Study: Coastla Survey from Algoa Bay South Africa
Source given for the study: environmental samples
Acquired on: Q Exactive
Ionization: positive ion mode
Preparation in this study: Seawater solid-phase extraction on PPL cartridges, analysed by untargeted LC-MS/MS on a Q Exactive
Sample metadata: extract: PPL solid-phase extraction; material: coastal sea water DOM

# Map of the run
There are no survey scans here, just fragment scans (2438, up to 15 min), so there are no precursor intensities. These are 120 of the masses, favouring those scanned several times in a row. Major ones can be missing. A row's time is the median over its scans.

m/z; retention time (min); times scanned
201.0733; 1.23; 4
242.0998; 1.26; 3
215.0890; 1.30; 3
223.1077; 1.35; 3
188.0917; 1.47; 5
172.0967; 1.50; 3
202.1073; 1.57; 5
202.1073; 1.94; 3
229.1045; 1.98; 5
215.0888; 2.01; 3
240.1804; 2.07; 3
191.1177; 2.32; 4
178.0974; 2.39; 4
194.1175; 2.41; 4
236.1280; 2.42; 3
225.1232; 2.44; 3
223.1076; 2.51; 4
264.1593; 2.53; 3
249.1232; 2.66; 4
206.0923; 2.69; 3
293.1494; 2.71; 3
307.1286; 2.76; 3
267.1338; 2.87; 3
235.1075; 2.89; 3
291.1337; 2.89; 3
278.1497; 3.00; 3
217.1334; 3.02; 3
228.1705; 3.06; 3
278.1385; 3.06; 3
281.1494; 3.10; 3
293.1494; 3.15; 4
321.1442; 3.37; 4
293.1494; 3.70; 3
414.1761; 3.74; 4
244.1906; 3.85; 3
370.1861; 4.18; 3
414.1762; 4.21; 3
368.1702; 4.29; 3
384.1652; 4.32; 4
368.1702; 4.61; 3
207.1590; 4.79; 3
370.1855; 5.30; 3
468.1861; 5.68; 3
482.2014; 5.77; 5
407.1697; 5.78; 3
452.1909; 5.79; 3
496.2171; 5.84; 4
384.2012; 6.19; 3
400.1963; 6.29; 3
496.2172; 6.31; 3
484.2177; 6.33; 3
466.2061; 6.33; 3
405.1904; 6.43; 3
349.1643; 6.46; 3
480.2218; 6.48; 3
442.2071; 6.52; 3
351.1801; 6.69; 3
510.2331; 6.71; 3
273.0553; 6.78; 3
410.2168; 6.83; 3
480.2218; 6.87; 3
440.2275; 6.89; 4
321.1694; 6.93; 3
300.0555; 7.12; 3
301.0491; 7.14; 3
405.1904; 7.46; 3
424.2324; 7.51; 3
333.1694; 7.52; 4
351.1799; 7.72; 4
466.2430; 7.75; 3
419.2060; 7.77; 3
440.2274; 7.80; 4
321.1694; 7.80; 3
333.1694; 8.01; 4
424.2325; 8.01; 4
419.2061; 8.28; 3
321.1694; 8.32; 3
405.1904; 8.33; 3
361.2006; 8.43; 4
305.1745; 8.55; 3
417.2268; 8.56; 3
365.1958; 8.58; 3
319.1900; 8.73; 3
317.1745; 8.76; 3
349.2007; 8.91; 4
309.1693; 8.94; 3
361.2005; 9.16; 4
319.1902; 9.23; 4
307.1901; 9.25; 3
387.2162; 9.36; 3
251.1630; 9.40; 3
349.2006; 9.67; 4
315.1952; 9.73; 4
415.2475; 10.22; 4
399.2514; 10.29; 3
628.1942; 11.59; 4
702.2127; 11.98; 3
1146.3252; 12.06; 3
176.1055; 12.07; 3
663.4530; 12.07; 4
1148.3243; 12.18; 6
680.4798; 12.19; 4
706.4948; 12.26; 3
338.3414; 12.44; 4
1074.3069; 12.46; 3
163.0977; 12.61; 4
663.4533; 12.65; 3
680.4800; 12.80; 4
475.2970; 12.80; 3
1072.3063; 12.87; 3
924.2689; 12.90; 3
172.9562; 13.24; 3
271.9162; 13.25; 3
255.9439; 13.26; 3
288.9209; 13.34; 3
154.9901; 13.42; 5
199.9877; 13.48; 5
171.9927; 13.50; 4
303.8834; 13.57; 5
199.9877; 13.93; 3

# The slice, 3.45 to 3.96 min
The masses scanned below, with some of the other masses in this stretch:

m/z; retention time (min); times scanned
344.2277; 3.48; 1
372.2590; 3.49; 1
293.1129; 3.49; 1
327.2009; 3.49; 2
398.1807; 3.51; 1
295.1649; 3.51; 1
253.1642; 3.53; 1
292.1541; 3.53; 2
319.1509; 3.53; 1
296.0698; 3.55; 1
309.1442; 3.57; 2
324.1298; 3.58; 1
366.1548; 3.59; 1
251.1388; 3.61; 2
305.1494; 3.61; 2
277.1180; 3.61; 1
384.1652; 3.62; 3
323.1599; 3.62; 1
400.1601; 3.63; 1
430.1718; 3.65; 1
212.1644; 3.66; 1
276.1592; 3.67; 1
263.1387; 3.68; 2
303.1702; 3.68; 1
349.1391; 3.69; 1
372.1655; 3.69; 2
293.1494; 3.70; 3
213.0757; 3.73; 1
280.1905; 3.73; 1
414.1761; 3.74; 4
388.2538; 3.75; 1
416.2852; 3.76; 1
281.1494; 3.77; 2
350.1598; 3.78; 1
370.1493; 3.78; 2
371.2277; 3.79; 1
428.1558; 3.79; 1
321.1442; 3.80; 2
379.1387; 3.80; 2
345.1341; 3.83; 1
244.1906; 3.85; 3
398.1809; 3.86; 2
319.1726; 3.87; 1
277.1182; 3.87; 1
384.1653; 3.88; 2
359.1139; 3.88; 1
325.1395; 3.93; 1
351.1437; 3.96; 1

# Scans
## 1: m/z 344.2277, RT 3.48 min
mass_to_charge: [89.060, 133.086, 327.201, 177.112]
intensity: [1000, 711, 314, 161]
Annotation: C14H30O8, seen as [M+NH4]+; assigned to heptaethylene glycol, OCCOCCOCCOCCOCCOCCOCCO. Confidence 0.96. Class: Organooxygen compounds.
Possible structures for C14H30O8 [M+NH4]+ (probability):
- heptaethylene glycol, OCCOCCOCCOCCOCCOCCOCCO: 0.96
- something else: 0.04
Fragment ions:
- 89.060 C4H9O2+
- 177.112 C8H17O4+
- 327.201 C14H31O8+ (NH3 lost)

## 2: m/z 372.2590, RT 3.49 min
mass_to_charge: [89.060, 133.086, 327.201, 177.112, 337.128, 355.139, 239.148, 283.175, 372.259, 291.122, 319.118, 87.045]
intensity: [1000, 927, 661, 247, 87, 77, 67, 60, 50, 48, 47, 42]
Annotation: Likely formula C16H34O8 ([M+NH4]+, ion C16H38NO8+). Confidence 0.95. Class: Organooxygen compounds.
Possible structures for C16H34O8 [M+NH4]+ (probability):
- CCOCCOCCOCCOCCOCCOCCOCCO: 0.20
- something else: 0.80
Fragment ions:
- 87.045 C4H7O2+
- 89.060 C4H9O2+
- 177.112 C8H17O4+
- 239.148 C10H23O6+
- 283.175 C12H27O7+ (C4H11NO lost)
- 327.201 C14H31O8+ (C2H7N lost)
- 372.259 C16H38NO8+ precursor

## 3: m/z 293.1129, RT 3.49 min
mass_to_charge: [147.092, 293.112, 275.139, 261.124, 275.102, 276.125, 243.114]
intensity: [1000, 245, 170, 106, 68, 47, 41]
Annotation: Likely formula C14H16N2O5 ([M+H]+, ion C14H17N2O5+). Confidence 0.94.
Fragment ions:
- 147.092 C9H11N2+
- 275.102 C14H15N2O4+ (H2O lost)
- 293.112 C14H17N2O5+ precursor

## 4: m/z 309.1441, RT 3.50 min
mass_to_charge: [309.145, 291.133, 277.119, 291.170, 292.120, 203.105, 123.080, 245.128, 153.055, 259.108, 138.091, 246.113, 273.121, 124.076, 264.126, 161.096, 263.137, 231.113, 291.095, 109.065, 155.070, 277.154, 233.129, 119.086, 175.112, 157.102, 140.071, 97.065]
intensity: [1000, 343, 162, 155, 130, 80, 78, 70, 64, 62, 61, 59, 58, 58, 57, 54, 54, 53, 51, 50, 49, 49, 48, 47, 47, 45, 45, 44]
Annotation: The ion is C15H21N2O5+. Confidence 0.98.
Fragment ions:
- 97.065 C6H9O+
- 109.065 C7H9O+
- 119.086 C9H11+
- 124.076 C7H10NO+
- 138.091 C8H12NO+
- 140.071 C7H10NO2+
- 153.055 C8H9O3+
- 155.070 C8H11O3+
- 157.102 C12H13+
- 175.112 C12H15O+
- 231.113 C13H15N2O2+ (C2H6O3 lost)
- 233.129 C13H17N2O2+ (C2H4O3 lost)
- 245.128 C14H17N2O2+ (CH2O2 + H2O lost)
- 246.113 C14H16NO3+ (CH5NO2 lost)
- 259.108 C14H15N2O3+
- 277.119 C14H17N2O4+ (CH4O lost)
- 291.133 C15H19N2O4+ (H2O lost)
- 309.145 C15H21N2O5+ precursor

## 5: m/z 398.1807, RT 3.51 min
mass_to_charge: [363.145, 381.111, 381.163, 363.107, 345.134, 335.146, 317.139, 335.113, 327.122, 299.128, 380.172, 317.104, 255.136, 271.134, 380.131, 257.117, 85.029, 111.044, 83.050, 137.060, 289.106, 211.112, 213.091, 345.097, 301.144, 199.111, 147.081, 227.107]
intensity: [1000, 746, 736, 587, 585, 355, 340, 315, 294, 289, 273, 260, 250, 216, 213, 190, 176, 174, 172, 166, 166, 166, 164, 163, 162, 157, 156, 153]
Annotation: The ion is C19H28NO8+. Confidence 1.00.
Fragment ions:
- 83.050 C5H7O+
- 85.029 C4H5O2+
- 111.044 C6H7O2+
- 137.060 C8H9O2+
- 147.081 C10H11O+
- 199.111 C14H15O+
- 211.112 C15H15O+
- 213.091 C14H13O2+
- 257.117 C16H17O3+
- 271.134 C17H19O3+
- 289.106 C16H17O5+
- 299.128 C18H19O4+
- 301.144 C18H21O4+
- 317.139 C18H21O5+
- 327.122 C19H19O5+
- 335.113 C17H19O7+
- 345.134 C19H21O6+ (2 H2O + NH3 lost)
- 363.145 C19H23O7+ (H2O + NH3 lost)
- 380.172 C19H26NO7+ (H2O lost)

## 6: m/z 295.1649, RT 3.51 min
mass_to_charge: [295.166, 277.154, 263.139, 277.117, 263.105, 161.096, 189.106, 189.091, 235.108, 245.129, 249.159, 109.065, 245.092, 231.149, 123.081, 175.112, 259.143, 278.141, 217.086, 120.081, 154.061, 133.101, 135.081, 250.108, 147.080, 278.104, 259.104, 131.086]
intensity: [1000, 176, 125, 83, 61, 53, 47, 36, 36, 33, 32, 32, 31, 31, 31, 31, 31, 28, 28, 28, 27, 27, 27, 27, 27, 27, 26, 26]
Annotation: The ion is C15H23N2O4+. Confidence 0.95.
Possible structures for C15H22N2O4 [M+H]+ (probability):
- NCCCCC(NC(Cc1ccccc1)C(=O)O)C(=O)O: 0.39
- 2-(6-aminohexanoylamino)-3-(4-hydroxyphenyl)propanoic acid, NCCCCCC(=O)NC(Cc1ccc(O)cc1)C(=O)O: 0.13
- NC(CCCCNC(Cc1ccccc1)C(=O)O)C(=O)O: 0.07
- O=C1CCCN2CCCC(O)(CN3C(=O)CCCC13)C2=O: 0.04
- something else: 0.37
Fragment ions:
- 109.065 C7H9O+
- 120.081 C8H10N+
- 131.086 C10H11+
- 147.080 C10H11O+
- 175.112 C12H15O+
- 189.091 C12H13O2+
- 217.086 C13H13O3+
- 231.149 C14H19N2O+ (CH2O2 + H2O lost)
- 235.108 C12H15N2O3+ (C3H8O lost)
- 245.129 C14H17N2O2+
- 249.159 C14H21N2O2+ (CH2O2 lost)
- 250.108 C13H16NO4+ (C2H7N lost)
- 263.139 C14H19N2O3+ (CH4O lost)
- 277.154 C15H21N2O3+ (H2O lost)
- 295.166 C15H23N2O4+ precursor

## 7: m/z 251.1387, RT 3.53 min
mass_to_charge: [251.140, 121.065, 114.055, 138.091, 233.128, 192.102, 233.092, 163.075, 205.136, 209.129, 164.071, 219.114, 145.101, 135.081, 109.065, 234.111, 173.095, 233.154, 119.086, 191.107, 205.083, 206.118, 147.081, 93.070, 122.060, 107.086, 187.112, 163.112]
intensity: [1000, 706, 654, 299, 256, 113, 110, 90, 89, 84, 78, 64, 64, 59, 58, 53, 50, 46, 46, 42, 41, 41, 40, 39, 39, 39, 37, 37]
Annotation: The ion is C13H19N2O3+. Confidence 0.99.
Fragment ions:
- 93.070 C7H9+
- 107.086 C8H11+
- 109.065 C7H9O+
- 114.055 C5H8NO2+
- 119.086 C9H11+
- 121.065 C8H9O+
- 122.060 C7H8NO+
- 138.091 C8H12NO+
- 147.081 C10H11O+
- 163.075 C10H11O2+ (C3H8N2O lost)
- 163.112 C11H15O+ (C2H4N2O2 lost)
- 164.071 C9H10NO2+ (C4H9NO lost)
- 191.107 C12H15O2+ (CH4N2O lost)
- 192.102 C11H14NO2+ (C2H5NO lost)
- 206.118 C12H16NO2+ (CH3NO lost)
- 209.129 C11H17N2O2+ (C2H2O lost)
- 219.114 C12H15N2O2+ (CH4O lost)
- 233.128 C13H17N2O2+ (H2O lost)
- 251.140 C13H19N2O3+ precursor

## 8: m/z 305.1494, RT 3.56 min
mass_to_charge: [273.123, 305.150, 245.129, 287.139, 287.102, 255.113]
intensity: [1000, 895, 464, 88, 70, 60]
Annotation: The ion is C16H21N2O4+. Confidence 1.00.
Fragment ions:
- 245.129 C14H17N2O2+ (C2H4O2 lost)
- 255.113 C15H15N2O2+
- 273.123 C15H17N2O3+ (CH4O lost)
- 287.139 C16H19N2O3+ (H2O lost)
- 305.150 C16H21N2O4+ precursor

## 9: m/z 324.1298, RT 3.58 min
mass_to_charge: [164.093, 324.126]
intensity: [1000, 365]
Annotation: Ion C13H18N5O5+; neutral C13H17N5O5, RDBE 8; structure open.
Fragment ions:
- 164.093 C7H10N5+

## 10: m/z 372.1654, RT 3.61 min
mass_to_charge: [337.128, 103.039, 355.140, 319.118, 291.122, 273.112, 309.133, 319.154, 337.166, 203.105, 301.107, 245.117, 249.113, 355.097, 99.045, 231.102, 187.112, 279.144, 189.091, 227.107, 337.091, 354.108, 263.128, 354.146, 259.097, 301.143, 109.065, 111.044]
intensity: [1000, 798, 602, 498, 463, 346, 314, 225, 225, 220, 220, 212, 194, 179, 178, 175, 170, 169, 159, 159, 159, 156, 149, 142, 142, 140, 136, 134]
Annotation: Likely formula C17H22O8 ([M+NH4]+, ion C17H26NO8+). Confidence 0.95.
Fragment ions:
- 99.045 C5H7O2+
- 103.039 C4H7O3+
- 109.065 C7H9O+
- 111.044 C6H7O2+
- 187.112 C13H15O+
- 189.091 C12H13O2+
- 227.107 C15H15O2+
- 231.102 C14H15O3+
- 245.117 C15H17O3+
- 249.113 C14H17O4+
- 259.097 C15H15O4+
- 263.128 C15H19O4+
- 273.112 C16H17O4+
- 279.144 C12H23O7+ (C5H3NO lost)
- 291.122 C16H19O5+
- 301.107 C17H17O5+
- 309.133 C16H21O6+ (CH5NO2 lost)
- 319.118 C17H19O6+ (2 H2O + NH3 lost)
- 337.128 C17H21O7+ (H2O + NH3 lost)
- 355.140 C17H23O8+ (NH3 lost)

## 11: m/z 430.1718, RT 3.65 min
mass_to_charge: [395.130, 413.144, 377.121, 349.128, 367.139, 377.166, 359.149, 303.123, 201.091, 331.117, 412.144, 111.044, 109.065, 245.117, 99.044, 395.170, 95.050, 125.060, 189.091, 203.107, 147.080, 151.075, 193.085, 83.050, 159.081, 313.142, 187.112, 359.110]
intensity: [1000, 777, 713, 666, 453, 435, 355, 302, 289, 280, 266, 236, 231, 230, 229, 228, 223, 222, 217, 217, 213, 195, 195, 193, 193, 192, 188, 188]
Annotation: Reads as metal adduct ion. Confidence 0.53.

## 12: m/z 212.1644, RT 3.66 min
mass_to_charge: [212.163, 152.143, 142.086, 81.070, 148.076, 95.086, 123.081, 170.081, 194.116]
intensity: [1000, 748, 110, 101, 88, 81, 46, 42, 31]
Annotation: The ion is C12H22NO2+. Confidence 1.00.
Fragment ions:
- 81.070 C6H9+
- 95.086 C7H11+
- 142.086 C7H12NO2+ (C5H10 lost)
- 152.143 C10H18N+ (C2H4O2 lost)
- 212.163 C12H22NO2+ precursor

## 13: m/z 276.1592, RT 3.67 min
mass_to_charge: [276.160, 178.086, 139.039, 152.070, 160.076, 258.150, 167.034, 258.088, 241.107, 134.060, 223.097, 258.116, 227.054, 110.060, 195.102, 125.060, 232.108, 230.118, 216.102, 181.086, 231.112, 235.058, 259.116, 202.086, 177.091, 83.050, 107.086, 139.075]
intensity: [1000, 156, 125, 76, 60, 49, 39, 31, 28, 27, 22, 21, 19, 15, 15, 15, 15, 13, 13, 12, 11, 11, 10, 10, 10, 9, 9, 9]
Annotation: The ion is C16H22NO3+. Confidence 0.99.
Fragment ions:
- 83.050 C5H7O+
- 107.086 C8H11+
- 110.060 C6H8NO+
- 125.060 C7H9O2+
- 134.060 C8H8NO+
- 139.039 C7H7O3+
- 139.075 C8H11O2+
- 152.070 C8H10NO2+
- 160.076 C10H10NO+
- 177.091 C11H13O2+ (C5H9NO lost)
- 178.086 C10H12NO2+ (C6H10O lost)
- 181.086 C10H13O3+ (C6H9N lost)
- 195.102 C11H15O3+ (C5H7N lost)
- 202.086 C12H12NO2+ (C4H10O lost)
- 216.102 C13H14NO2+ (C3H8O lost)
- 230.118 C14H16NO2+ (C2H6O lost)
- 258.150 C16H20NO2+ (H2O lost)
- 276.160 C16H22NO3+ precursor

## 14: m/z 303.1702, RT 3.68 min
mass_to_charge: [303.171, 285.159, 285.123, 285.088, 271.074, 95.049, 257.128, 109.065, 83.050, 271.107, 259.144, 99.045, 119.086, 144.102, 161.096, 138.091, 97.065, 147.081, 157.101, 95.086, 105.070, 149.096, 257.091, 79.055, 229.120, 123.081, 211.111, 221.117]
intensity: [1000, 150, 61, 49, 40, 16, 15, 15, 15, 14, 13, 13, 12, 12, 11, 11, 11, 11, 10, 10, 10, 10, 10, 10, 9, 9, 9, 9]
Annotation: Best ion formula, uncertain: C17H23N2O3+. Confidence 0.59.
Fragment ions:
- 79.055 C6H7+
- 83.050 C5H7O+
- 95.049 C6H7O+
- 95.086 C7H11+
- 97.065 C6H9O+
- 99.045 C5H7O2+
- 105.070 C8H9+
- 109.065 C7H9O+
- 119.086 C9H11+
- 138.091 C8H12NO+
- 144.102 C7H14NO2+
- 147.081 C10H11O+
- 157.101 C12H13+
- 211.111 C15H15O+ (C2H8N2O2 lost)
- 221.117 C13H17O3+ (C4H6N2 lost)
- 257.128 C15H17N2O2+ (C2H6O lost)
- 259.144 C15H19N2O2+ (C2H4O lost)
- 285.159 C17H21N2O2+ (H2O lost)
- 303.171 C17H23N2O3+ precursor

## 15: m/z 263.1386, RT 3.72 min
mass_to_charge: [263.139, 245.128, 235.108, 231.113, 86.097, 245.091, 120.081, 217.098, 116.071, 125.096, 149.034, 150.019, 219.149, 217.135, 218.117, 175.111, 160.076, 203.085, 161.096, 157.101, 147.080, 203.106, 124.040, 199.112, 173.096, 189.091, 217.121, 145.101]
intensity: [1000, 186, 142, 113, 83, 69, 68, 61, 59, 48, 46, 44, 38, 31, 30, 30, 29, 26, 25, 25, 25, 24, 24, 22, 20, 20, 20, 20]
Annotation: The ion is C14H19N2O3+. Confidence 0.99.
Fragment ions:
- 86.097 C5H12N+
- 116.071 C5H10NO2+
- 120.081 C8H10N+
- 124.040 C6H6NO2+
- 125.096 C8H13O+
- 147.080 C10H11O+
- 149.034 C7H5N2O2+
- 150.019 C7H4NO3+
- 157.101 C12H13+
- 160.076 C10H10NO+
- 175.111 C12H15O+ (C2H4N2O2 lost)
- 189.091 C12H13O2+ (C2H6N2O lost)
- 203.106 C13H15O2+ (CH4N2O lost)
- 217.098 C12H13N2O2+ (C2H6O lost)
- 218.117 C13H16NO2+ (CH3NO lost)
- 219.149 C13H19N2O+ (CO2 lost)
- 231.113 C13H15N2O2+ (CH4O lost)
- 235.108 C12H15N2O3+ (C2H4 lost)
- 245.128 C14H17N2O2+ (H2O lost)
- 263.139 C14H19N2O3+ precursor

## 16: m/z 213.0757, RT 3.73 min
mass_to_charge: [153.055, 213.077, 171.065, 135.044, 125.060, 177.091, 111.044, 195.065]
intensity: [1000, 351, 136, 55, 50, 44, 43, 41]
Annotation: Likely formula C10H12O5 ([M+H]+, ion C10H13O5+). Confidence 0.96.
Possible structures for C10H12O5 [M+H]+ (probability):
- Asperlin, CC(=O)OC1C=CC(=O)OC1C1OC1C: 0.24
- (5-oxo-4,10-dioxatricyclo[5.2.1.02,6]decan-8-yl) acetate, CC(=O)OC1CC2OC1C1C(=O)OCC21: 0.04
- CC(=O)OC1CC2OC(=O)CC2C1C=O: 0.03
- something else: 0.69
Fragment ions:
- 111.044 C6H7O2+
- 125.060 C7H9O2+ (C3H4O3 lost)
- 135.044 C8H7O2+ (C2H6O3 lost)
- 153.055 C8H9O3+ (C2H4O2 lost)
- 171.065 C8H11O4+ (C2H2O lost)
- 195.065 C10H11O4+ (H2O lost)
- 213.077 C10H13O5+ precursor

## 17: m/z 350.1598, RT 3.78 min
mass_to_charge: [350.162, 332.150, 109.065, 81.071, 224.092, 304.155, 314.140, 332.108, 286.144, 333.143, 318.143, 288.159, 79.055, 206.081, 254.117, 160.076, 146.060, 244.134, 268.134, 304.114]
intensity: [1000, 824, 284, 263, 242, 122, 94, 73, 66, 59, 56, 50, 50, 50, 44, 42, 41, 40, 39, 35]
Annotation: The ion is C18H24NO6+. Confidence 1.00.
Fragment ions:
- 79.055 C6H7+
- 81.071 C6H9+
- 109.065 C7H9O+
- 146.060 C9H8NO+
- 160.076 C10H10NO+
- 206.081 C11H12NO3+
- 224.092 C11H14NO4+
- 244.134 C15H18NO2+
- 254.117 C16H16NO2+
- 268.134 C17H18NO2+
- 286.144 C17H20NO3+ (CH2O2 + H2O lost)
- 288.159 C17H22NO3+ (CH2O3 lost)
- 304.155 C17H22NO4+ (CH2O2 lost)
- 314.140 C18H20NO4+ (2 H2O lost)
- 332.150 C18H22NO5+ (H2O lost)
- 350.162 C18H24NO6+ precursor

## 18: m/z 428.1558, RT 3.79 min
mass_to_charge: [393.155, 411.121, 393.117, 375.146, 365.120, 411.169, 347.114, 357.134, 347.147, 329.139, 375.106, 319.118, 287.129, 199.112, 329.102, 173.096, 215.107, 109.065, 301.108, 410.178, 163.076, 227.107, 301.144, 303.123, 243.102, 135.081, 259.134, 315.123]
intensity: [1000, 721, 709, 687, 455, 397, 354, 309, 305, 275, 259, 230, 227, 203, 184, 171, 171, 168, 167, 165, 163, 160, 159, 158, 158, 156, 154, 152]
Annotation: Likely formula C19H22O10 ([M+NH4]+, ion C19H26NO10+).

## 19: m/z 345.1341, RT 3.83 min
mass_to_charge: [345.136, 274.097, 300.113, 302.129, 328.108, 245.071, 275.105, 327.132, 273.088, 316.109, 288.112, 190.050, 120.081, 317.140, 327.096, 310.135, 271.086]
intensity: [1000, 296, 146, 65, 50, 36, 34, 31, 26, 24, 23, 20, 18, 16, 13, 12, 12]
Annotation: The ion is C20H17N4O2+. Confidence 0.99.
Fragment ions:
- 120.081 C8H10N+
- 245.071 C16H9N2O+
- 274.097 C17H12N3O+ (C3H5NO lost)
- 275.105 C17H13N3O+•
- 300.113 C19H14N3O+ (CH3NO lost)
- 302.129 C19H16N3O+ (HNCO lost)
- 316.109 C19H14N3O2+ (CH3N lost)
- 317.140 C19H17N4O+ (CO lost)
- 328.108 C20H14N3O2+ (NH3 lost)
- 345.136 C20H17N4O2+ precursor

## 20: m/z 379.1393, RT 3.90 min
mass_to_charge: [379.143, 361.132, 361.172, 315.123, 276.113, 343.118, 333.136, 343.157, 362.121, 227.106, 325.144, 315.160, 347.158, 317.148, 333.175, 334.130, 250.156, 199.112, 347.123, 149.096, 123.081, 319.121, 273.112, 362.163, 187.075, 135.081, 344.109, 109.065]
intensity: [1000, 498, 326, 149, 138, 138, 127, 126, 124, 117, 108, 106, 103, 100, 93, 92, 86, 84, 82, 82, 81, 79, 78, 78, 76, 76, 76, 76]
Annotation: Neutral losses: 2 H2O to 343.118, CH2O2 + H2O to 315.123. By mass alone: 109.065 C7H9O+. Formula: undetermined. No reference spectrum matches.

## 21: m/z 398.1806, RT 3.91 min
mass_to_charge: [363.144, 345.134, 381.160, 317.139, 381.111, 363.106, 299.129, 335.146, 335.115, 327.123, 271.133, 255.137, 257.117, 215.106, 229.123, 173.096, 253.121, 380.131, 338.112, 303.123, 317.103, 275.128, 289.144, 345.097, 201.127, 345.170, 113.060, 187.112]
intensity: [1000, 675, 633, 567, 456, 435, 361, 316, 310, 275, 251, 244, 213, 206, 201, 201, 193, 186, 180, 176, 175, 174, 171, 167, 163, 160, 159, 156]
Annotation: Neutral losses: H2O + NH3 to 363.144. By mass alone: 113.060 C6H9O2+. Formula: undetermined. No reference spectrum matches.

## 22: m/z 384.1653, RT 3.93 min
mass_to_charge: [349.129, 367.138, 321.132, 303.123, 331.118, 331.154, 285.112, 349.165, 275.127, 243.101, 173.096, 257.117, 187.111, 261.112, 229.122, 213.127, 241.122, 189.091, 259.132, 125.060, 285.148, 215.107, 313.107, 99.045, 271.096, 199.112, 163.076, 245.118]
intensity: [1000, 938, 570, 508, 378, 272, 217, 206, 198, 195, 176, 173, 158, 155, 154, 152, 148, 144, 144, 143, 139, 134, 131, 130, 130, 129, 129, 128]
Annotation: Neutral losses: H2O + NH3 to 349.129. By mass alone: 125.060 C7H9O2+, 99.045 C5H7O2+. Formula: undetermined. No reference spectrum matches.

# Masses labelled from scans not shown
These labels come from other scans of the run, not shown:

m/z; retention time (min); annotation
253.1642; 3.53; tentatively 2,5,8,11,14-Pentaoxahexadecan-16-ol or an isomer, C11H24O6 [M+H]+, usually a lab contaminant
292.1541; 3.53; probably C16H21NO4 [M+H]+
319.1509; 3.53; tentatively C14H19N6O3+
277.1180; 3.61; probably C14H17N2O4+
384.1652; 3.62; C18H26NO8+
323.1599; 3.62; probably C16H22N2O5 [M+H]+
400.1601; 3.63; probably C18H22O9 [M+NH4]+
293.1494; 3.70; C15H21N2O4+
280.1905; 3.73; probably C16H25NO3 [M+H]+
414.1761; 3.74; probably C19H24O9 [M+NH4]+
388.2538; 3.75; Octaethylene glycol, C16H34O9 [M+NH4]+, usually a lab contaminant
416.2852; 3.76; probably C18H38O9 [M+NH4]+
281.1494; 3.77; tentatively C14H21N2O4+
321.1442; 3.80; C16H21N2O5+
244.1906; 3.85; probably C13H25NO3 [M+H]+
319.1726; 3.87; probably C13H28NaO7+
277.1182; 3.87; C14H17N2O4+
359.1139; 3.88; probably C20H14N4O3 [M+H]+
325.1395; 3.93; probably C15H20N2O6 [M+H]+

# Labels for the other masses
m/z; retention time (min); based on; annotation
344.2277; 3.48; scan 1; heptaethylene glycol, C14H30O8 [M+NH4]+, usually a lab contaminant
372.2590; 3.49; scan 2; probably C16H34O8 [M+NH4]+
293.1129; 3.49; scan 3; probably C14H16N2O5 [M+H]+
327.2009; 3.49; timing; probably [M+H]+ of the molecule that gives 344.2277 (heptaethylene glycol), usually a lab contaminant
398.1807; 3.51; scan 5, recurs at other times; C19H28NO8+ (perhaps background, or a peak's tail)
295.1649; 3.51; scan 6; C15H23N2O4+
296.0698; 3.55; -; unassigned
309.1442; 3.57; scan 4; C15H21N2O5+
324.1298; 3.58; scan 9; C13H18N5O5+
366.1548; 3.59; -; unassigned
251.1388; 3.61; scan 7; C13H19N2O3+
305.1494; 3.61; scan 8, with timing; probably [M+H-H2O]+ of the molecule that gives 323.1599 (C16H22N2O5)
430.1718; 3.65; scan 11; probably a metal adduct ion
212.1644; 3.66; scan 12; C12H22NO2+
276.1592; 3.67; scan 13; C16H22NO3+
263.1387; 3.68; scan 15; C14H19N2O3+
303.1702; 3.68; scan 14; tentatively C17H23N2O3+
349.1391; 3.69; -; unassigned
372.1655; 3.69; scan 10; probably C17H22O8 [M+NH4]+
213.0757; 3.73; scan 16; probably C10H12O5 [M+H]+
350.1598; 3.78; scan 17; C18H24NO6+
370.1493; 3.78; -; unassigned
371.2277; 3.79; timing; probably [M+H]+ of the molecule that gives 388.2538 (Octaethylene glycol), usually a lab contaminant
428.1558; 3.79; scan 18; probably C19H22O10 [M+NH4]+
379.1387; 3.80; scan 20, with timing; probably [M+H-H2O]+ of the molecule that gives 414.1761 (C19H24O9)
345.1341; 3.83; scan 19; C20H17N4O2+
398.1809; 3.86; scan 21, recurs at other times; unassigned (perhaps background, or a peak's tail)
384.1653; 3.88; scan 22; unassigned
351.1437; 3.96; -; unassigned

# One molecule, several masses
- At 3.48 min, 2 masses probably come from one molecule, heptaethylene glycol (C14H30O8), usually a lab contaminant: 344.2277 [M+NH4]+ and 327.2009 [M+H]+.
- At 3.62 min, 2 masses probably come from one molecule, C16H22N2O5: 323.1599 [M+H]+ and 305.1494 [M+H-H2O]+.
- At 3.74 min, 2 masses probably come from one molecule, C19H24O9: 414.1761 [M+NH4]+ and 379.1387 [M+H-H2O]+.
- At 3.75 min, 2 masses probably come from one molecule, Octaethylene glycol (C16H34O9), usually a lab contaminant: 388.2538 [M+NH4]+ and 371.2277 [M+H]+.